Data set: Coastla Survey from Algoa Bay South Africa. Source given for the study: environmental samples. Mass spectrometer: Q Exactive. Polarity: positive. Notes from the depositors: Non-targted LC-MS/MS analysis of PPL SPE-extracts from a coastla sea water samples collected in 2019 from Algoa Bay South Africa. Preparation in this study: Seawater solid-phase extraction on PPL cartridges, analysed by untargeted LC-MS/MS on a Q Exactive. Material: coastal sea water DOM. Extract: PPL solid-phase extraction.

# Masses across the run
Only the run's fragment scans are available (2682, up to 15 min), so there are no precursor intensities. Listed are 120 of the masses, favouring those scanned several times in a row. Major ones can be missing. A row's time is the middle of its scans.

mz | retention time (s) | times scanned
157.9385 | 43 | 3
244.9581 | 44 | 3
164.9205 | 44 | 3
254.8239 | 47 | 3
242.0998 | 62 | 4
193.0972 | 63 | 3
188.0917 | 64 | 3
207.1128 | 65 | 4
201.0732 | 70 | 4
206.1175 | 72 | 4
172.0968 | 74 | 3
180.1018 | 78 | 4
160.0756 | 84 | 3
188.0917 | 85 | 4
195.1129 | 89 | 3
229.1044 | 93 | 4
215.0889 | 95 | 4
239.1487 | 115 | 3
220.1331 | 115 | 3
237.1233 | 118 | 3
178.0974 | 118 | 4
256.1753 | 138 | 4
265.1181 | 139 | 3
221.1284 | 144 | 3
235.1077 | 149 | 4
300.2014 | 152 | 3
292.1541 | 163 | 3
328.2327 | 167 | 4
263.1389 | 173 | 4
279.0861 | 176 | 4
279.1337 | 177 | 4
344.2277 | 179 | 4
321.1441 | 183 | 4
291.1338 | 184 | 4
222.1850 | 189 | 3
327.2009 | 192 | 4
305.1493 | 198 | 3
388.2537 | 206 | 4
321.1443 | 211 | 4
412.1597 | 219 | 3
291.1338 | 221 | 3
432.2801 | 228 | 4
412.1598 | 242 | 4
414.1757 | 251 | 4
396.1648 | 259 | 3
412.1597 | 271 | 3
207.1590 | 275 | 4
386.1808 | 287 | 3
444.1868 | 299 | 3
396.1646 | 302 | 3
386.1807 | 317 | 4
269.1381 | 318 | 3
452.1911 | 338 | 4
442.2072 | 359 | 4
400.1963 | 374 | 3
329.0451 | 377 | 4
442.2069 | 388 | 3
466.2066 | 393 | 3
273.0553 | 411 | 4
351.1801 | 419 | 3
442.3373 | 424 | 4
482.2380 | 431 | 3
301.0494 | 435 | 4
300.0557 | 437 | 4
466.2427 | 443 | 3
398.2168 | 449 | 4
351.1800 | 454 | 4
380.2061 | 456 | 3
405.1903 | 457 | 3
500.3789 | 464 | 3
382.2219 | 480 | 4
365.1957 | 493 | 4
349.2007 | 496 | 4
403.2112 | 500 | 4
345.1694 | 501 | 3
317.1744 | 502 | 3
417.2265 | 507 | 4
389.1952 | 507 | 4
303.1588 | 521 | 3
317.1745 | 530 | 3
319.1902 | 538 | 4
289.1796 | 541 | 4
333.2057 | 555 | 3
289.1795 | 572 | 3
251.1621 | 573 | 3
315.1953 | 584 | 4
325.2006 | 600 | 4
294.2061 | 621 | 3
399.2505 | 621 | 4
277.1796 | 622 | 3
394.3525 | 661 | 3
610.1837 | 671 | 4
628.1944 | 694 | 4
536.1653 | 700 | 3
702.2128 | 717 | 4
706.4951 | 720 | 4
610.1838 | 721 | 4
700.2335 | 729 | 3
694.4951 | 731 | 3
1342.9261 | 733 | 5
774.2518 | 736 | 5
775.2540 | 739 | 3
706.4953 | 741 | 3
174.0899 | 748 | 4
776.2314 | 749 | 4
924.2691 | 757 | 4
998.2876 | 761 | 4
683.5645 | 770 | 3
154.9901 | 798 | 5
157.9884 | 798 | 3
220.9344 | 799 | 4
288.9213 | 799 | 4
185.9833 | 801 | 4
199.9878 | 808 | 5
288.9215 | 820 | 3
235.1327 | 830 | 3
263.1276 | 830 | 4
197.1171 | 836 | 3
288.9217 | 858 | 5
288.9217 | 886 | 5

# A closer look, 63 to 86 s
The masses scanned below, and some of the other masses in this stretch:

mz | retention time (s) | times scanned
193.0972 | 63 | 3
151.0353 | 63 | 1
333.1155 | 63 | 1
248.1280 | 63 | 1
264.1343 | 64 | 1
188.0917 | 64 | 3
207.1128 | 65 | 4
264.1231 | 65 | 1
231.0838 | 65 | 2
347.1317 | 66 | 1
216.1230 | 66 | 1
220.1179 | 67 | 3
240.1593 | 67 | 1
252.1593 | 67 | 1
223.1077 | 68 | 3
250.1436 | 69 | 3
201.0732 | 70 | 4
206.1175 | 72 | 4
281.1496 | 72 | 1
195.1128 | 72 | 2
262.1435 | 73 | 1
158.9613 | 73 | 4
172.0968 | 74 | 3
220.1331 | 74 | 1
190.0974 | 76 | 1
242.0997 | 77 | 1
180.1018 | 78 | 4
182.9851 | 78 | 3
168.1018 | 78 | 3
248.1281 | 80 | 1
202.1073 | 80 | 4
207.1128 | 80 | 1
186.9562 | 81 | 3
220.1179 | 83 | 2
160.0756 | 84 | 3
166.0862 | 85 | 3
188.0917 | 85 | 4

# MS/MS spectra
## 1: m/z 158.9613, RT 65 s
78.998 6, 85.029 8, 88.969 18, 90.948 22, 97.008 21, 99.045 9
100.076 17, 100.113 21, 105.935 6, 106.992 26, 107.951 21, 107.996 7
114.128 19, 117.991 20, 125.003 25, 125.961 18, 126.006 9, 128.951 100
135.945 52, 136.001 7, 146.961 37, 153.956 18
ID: Likely salt cluster ion. Confidence 0.97.

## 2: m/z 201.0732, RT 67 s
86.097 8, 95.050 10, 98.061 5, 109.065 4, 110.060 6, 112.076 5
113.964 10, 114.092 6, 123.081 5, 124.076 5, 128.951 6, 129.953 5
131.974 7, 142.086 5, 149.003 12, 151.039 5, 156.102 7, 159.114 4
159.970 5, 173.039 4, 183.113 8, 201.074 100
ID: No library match. No formula scored well. Small ions: 124.076 C7H10NO+, 110.060 C6H8NO+, 98.061 C5H8NO+.

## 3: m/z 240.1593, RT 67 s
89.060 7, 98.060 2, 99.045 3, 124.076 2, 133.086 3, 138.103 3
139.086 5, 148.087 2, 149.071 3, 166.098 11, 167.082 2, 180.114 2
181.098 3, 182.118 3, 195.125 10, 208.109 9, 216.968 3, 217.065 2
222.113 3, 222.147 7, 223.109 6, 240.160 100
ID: Ion formula C13H22NO3+; adduct and structure open. Confidence 0.99.
Peaks: 240.160 precursor | 208.109 C12H16O3+• | 195.125 C11H17NO2+• | 182.118 C10H16NO2+ (loss of C3H6O) | 180.114 C11H16O2+• | 124.076 C7H10NO+ | 99.045 C5H7O2+ | 98.060 C5H8NO+

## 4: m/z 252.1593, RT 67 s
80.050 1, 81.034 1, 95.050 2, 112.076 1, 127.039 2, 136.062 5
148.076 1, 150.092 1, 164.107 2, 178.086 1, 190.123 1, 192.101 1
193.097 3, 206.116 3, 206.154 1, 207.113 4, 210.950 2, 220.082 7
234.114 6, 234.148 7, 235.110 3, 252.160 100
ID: Best ion formula, uncertain: C14H22NO3+.

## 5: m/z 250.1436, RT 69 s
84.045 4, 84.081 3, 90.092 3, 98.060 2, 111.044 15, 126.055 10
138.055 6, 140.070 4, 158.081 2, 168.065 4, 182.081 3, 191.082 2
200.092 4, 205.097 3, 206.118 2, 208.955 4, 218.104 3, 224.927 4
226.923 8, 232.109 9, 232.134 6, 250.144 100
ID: Best ion formula, uncertain: C14H20NO3+. Confidence 0.80.
Peaks: 250.144 precursor | 232.134 C14H18NO2+ (loss of H2O) | 232.109 C14H16O3+• | 206.118 C12H16NO2+ (loss of C2H4O) | 182.081 C9H12NO3+ (loss of C5H8) | 168.065 C8H10NO3+ (loss of C6H10) | 158.081 C7H12NO3+ (loss of C7H8) | 140.070 C7H10NO2+ | 138.055 C7H8NO2+ | 126.055 C6H8NO2+ | 111.044 C6H7O2+ | 98.060 C5H8NO+ | 90.092 C4H12NO+ | 84.081 C5H10N+ | 84.045 C4H6NO+

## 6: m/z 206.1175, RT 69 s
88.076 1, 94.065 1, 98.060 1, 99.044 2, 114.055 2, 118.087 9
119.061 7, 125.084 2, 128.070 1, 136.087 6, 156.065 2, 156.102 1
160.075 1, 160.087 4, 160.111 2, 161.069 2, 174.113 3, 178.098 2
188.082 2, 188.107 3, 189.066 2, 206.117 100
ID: Best ion formula, uncertain: C12H16NO2+. Confidence 0.80.
Peaks: 206.117 precursor | 188.107 C12H14NO+ (loss of H2O) | 178.098 C11H14O2+• | 160.111 C11H14N+ (loss of CH2O2) | 160.075 C10H10NO+ (loss of C2H6O) | 156.102 C8H14NO2+ (loss of C4H2) | 128.070 C6H10NO2+ (loss of C6H6) | 118.087 C5H12NO2+ (loss of C7H4) | 114.055 C5H8NO2+ (loss of C7H8) | 99.044 C5H7O2+ | 98.060 C5H8NO+ | 94.065 C6H8N+ | 88.076 C4H10NO+

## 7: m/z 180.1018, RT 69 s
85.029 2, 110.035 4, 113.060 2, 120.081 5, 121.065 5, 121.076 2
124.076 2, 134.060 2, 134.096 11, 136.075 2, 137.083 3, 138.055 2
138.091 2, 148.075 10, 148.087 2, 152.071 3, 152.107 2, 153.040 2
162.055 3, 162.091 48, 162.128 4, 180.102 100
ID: Ion C10H14NO2+, likely [M+H]+ of C10H13NO2; structure open. Confidence 0.83.
Peaks: 180.102 precursor | 162.091 C10H12NO+ (loss of H2O) | 152.107 C9H14NO+ (loss of CO) | 152.071 C8H10NO2+ (loss of C2H4) | 148.075 C9H10NO+ (loss of CH4O) | 138.091 C8H12NO+ (loss of C2H2O) | 136.075 C8H10NO+ (loss of C2H4O) | 134.096 C9H12N+ (loss of CH2O2) | 134.060 C8H8NO+ (loss of C2H6O) | 121.065 C8H9O+ (loss of C2H5NO) | 120.081 C8H10N+ (loss of C2H4O2)

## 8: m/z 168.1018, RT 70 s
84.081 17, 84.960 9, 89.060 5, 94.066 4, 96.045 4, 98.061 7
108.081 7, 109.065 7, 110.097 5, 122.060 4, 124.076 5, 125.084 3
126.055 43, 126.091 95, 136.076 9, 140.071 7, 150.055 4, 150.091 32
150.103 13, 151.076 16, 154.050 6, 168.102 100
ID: Ion formula C9H14NO2+; adduct and structure open. Confidence 1.00.
Peaks: 168.102 precursor | 151.076 C9H11O2+ (loss of NH3) | 150.091 C9H12NO+ (loss of H2O) | 140.071 C7H10NO2+ (loss of C2H4) | 136.076 C8H10NO+ (loss of CH4O) | 126.091 C7H12NO+ (loss of C2H2O) | 126.055 C6H8NO2+ (loss of C3H6) | 124.076 C7H10NO+ (loss of C2H4O) | 122.060 C7H8NO+ (loss of C2H6O) | 110.097 C7H12N+ (loss of C2H2O2) | 109.065 C7H9O+ (loss of C2H5NO) | 108.081 C7H10N+ (loss of C2H4O2) | 98.061 C5H8NO+ (loss of C4H6O) | 94.066 C6H8N+ (loss of C3H6O2) | 84.081 C5H10N+ (loss of C4H4O2)

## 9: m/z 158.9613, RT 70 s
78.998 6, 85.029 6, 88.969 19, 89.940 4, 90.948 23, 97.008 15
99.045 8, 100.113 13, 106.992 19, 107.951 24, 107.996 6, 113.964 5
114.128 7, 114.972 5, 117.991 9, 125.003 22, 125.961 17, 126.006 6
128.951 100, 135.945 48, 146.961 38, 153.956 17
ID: Likely salt cluster ion. Confidence 0.80.

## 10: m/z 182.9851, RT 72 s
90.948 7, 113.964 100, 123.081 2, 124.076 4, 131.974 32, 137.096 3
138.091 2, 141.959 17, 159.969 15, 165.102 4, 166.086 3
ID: Likely iron adduct ion: FeC5H7N2O2+. This scan alone may not settle the call. Confidence 0.84.

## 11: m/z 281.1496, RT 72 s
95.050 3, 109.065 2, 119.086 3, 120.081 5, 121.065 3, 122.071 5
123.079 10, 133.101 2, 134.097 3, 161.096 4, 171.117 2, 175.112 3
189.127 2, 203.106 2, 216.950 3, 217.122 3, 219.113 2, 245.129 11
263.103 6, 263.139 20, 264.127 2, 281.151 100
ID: Best ion formula, uncertain: C14H21N2O4+. The call may need more than this one scan. Confidence 0.66.
Peaks: 281.151 precursor | 263.139 C14H19N2O3+ (loss of H2O) | 245.129 C14H17N2O2+ (loss of 2 H2O) | 219.113 C12H15N2O2+ (loss of C2H6O2) | 189.127 C13H17O+ (loss of CH4N2O3) | 175.112 C12H15O+ | 171.117 C13H15+ | 134.097 C9H12N+ | 121.065 C8H9O+ | 120.081 C8H10N+ | 119.086 C9H11+ | 109.065 C7H9O+ | 95.050 C6H7O+

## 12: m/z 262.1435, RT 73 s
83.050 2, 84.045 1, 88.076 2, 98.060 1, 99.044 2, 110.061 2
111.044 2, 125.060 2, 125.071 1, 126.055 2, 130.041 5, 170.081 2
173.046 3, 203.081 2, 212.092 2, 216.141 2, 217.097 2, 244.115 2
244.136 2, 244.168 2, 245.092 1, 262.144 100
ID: Ion formula C15H20NO3+; adduct and structure open. Confidence 0.98.
Peaks: 262.144 precursor | 170.081 C8H12NO3+ (loss of C7H8) | 130.041 C9H6O+• | 126.055 C6H8NO2+ | 125.060 C7H9O2+ | 111.044 C6H7O2+ | 110.061 C6H8NO+ | 99.044 C5H7O2+ | 98.060 C5H8NO+ | 88.076 C4H10NO+ | 84.045 C4H6NO+ | 83.050 C5H7O+

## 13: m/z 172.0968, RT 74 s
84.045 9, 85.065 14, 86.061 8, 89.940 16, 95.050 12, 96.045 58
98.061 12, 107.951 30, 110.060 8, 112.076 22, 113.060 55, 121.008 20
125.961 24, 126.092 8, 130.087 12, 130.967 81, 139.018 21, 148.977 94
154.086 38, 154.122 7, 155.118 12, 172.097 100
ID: Ion formula C8H14NO3+; adduct and structure open.

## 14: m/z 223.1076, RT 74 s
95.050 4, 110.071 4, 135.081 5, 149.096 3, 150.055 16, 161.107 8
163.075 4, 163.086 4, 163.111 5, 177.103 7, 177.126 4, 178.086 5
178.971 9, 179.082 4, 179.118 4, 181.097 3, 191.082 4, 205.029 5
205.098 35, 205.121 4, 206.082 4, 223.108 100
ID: Ion C11H15N2O3+, likely [M+H]+ of C11H14N2O3; structure open. Confidence 0.77.
Peaks: 223.108 precursor | 206.082 C11H12NO3+ (loss of NH3) | 205.098 C11H13N2O2+ (loss of H2O) | 191.082 C10H11N2O2+ (loss of CH4O) | 181.097 C9H13N2O2+ (loss of C2H2O) | 179.118 C10H15N2O+ (loss of CO2) | 179.082 C9H11N2O2+ (loss of C2H4O) | 178.086 C10H12NO2+ (loss of CH3NO) | 177.103 C10H13N2O+ (loss of CH2O2) | 163.086 C9H11N2O+ (loss of C2H4O2) | 163.075 C10H11O2+ (loss of CH4N2O) | 150.055 C8H8NO2+ (loss of C3H7NO) | 95.050 C6H7O+

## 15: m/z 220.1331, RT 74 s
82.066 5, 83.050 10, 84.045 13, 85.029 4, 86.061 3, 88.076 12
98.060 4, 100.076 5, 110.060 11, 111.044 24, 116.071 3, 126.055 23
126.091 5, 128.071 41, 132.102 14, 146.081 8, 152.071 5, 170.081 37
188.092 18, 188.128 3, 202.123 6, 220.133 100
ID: Ion C13H18NO2+, likely [M+H]+ of C13H17NO2; structure open. Confidence 0.78.
Peaks: 220.133 precursor | 202.123 C13H16NO+ (loss of H2O) | 152.071 C8H10NO2+ (loss of C5H8) | 132.102 C6H14NO2+ (loss of C7H4) | 128.071 C6H10NO2+ (loss of C7H8) | 126.091 C7H12NO+ (loss of C6H6O) | 126.055 C6H8NO2+ (loss of C7H10) | 116.071 C5H10NO2+ | 111.044 C6H7O2+ | 110.060 C6H8NO+ | 100.076 C5H10NO+ | 98.060 C5H8NO+ | 88.076 C4H10NO+ | 86.061 C4H8NO+ | 85.029 C4H5O2+ | 84.045 C4H6NO+ | 83.050 C5H7O+ | 82.066 C5H8N+

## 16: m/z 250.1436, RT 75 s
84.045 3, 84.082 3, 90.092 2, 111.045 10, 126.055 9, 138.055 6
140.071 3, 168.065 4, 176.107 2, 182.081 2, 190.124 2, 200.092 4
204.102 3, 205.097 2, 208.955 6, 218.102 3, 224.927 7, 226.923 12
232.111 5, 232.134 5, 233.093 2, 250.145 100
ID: Best ion formula, uncertain: C14H20NO3+. Confidence 0.80.
Peaks: 250.145 precursor | 204.102 C12H14NO2+ (loss of C2H6O) | 190.124 C12H16NO+ (loss of C2H4O2) | 182.081 C9H12NO3+ (loss of C5H8) | 176.107 C11H14NO+ (loss of C3H6O2) | 168.065 C8H10NO3+ (loss of C6H10) | 140.071 C7H10NO2+ | 138.055 C7H8NO2+ | 126.055 C6H8NO2+ | 111.045 C6H7O2+ | 90.092 C4H12NO+ | 84.082 C5H10N+ | 84.045 C4H6NO+

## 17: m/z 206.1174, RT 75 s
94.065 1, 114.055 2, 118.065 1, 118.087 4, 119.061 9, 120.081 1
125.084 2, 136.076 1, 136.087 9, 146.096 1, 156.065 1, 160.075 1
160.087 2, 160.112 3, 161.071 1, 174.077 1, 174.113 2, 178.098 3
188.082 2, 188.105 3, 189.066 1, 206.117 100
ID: Best ion formula, uncertain: C12H16NO2+.

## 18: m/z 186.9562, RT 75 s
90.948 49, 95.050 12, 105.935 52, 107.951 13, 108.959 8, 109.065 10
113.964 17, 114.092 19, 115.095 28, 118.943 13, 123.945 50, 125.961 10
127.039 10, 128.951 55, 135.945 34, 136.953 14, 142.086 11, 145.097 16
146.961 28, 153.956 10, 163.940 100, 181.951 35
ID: Likely inorganic or metal-containing ion. Confidence 0.80.

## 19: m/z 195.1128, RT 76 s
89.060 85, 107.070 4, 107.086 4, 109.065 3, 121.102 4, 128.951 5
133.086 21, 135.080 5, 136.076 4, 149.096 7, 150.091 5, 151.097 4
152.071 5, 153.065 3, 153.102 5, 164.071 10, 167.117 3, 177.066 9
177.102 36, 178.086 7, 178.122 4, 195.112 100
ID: Ion formula C10H15N2O2+; adduct and structure open. Confidence 0.99.
Peaks: 195.112 precursor | 178.086 C10H12NO2+ (loss of NH3) | 177.102 C10H13N2O+ (loss of H2O) | 164.071 C9H10NO2+ (loss of CH5N) | 153.102 C8H13N2O+ (loss of C2H2O) | 152.071 C8H10NO2+ (loss of C2H5N) | 150.091 C9H12NO+ (loss of CH3NO) | 136.076 C8H10NO+ (loss of C2H5NO) | 107.086 C8H11+ (loss of C2H4N2O2)

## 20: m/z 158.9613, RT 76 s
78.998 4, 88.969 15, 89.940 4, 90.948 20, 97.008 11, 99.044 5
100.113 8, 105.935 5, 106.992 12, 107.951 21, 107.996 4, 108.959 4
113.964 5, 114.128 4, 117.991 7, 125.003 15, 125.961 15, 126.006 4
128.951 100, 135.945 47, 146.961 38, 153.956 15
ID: Likely salt cluster ion. Confidence 0.80.

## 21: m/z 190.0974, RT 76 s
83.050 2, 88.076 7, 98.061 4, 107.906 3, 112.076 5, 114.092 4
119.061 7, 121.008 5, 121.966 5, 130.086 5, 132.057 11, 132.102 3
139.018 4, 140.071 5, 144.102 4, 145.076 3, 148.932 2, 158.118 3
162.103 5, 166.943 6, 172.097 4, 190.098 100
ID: Best ion formula, uncertain: C10H12N3O+.

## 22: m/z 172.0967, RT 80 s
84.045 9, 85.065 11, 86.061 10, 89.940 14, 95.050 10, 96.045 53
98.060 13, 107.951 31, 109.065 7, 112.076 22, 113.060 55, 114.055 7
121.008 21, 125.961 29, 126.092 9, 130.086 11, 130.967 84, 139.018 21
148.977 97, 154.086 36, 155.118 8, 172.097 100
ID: Best ion formula, uncertain: C8H14NO3+.

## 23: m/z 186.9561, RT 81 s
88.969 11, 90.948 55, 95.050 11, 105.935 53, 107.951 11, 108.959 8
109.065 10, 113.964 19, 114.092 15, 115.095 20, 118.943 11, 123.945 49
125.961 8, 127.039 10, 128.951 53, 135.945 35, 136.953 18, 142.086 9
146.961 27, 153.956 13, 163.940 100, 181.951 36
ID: Likely inorganic or metal-containing ion. Confidence 0.80.

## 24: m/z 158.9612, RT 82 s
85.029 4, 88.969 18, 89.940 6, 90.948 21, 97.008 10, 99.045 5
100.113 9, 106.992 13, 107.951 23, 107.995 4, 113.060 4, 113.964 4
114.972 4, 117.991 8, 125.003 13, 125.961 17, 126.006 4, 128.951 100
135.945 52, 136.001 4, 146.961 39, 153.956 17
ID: Likely inorganic or metal-containing ion. Confidence 0.80.

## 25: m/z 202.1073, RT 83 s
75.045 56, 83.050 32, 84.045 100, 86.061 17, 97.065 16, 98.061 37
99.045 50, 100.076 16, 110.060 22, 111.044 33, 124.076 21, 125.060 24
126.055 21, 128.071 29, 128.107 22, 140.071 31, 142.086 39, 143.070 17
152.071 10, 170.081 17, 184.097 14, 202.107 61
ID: Ion formula C9H16NO4+; adduct and structure open. Confidence 1.00.
Peaks: 202.107 precursor | 184.097 C9H14NO3+ (loss of H2O) | 170.081 C8H12NO3+ (loss of CH4O) | 152.071 C8H10NO2+ | 143.070 C7H11O3+ (loss of C2H5NO) | 142.086 C7H12NO2+ (loss of C2H4O2) | 140.071 C7H10NO2+ (loss of C2H6O2) | 128.107 C7H14NO+ (loss of C2H2O3) | 128.071 C6H10NO2+ (loss of C3H6O2) | 126.055 C6H8NO2+ (loss of C3H8O2) | 125.060 C7H9O2+ (loss of C2H7NO2) | 124.076 C7H10NO+ (loss of C2H6O3) | 111.044 C6H7O2+ (loss of C3H9NO2) | 110.060 C6H8NO+ (loss of C3H8O3) | 100.076 C5H10NO+ | 99.045 C5H7O2+ | 98.061 C5H8NO+ | 97.065 C6H9O+ | 86.061 C4H8NO+ | 84.045 C4H6NO+ | 83.050 C5H7O+ | 75.045 C3H7O2+

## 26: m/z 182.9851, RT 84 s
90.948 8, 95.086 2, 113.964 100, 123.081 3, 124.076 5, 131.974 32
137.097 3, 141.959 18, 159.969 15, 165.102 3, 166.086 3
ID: Likely inorganic or metal-containing ion. This scan alone may not settle the call. Confidence 0.78.

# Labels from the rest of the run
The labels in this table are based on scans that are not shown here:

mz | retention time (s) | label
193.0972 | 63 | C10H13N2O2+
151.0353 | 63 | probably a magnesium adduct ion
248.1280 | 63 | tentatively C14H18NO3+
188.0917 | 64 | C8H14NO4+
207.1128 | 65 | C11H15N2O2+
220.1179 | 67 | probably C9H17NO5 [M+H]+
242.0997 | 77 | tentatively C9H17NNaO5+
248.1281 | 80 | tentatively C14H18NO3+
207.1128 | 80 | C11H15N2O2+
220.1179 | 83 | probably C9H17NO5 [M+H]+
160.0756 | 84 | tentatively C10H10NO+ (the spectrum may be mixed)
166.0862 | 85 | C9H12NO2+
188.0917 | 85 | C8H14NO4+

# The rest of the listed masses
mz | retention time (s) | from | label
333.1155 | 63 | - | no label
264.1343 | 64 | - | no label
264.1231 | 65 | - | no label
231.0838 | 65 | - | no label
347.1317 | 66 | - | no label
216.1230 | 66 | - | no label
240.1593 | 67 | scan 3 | C13H22NO3+
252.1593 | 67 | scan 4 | tentatively C14H22NO3+
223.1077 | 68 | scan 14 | probably C11H14N2O3 [M+H]+
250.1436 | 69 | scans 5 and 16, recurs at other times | tentatively C14H20NO3+ (perhaps background, or a peak's tail)
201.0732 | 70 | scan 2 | no label
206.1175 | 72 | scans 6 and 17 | tentatively C12H16NO2+
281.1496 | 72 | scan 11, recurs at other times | tentatively C14H21N2O4+ (perhaps background, or a peak's tail)
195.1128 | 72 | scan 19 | C10H15N2O2+
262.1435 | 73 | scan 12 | C15H20NO3+
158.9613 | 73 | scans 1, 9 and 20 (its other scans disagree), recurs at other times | probably a salt cluster ion (perhaps background, or a peak's tail)
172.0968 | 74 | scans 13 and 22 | probably C8H14NO3+
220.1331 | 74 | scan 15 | probably C13H17NO2 [M+H]+
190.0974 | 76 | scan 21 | tentatively C10H12N3O+
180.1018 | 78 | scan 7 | probably C10H13NO2 [M+H]+
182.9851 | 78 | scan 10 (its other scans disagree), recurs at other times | probably an iron adduct ion (perhaps background, or a peak's tail)
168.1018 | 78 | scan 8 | C9H14NO2+
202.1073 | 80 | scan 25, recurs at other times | C9H16NO4+ (perhaps background, or a peak's tail)
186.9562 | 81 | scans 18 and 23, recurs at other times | probably an inorganic or metal-containing ion (perhaps background, or a peak's tail)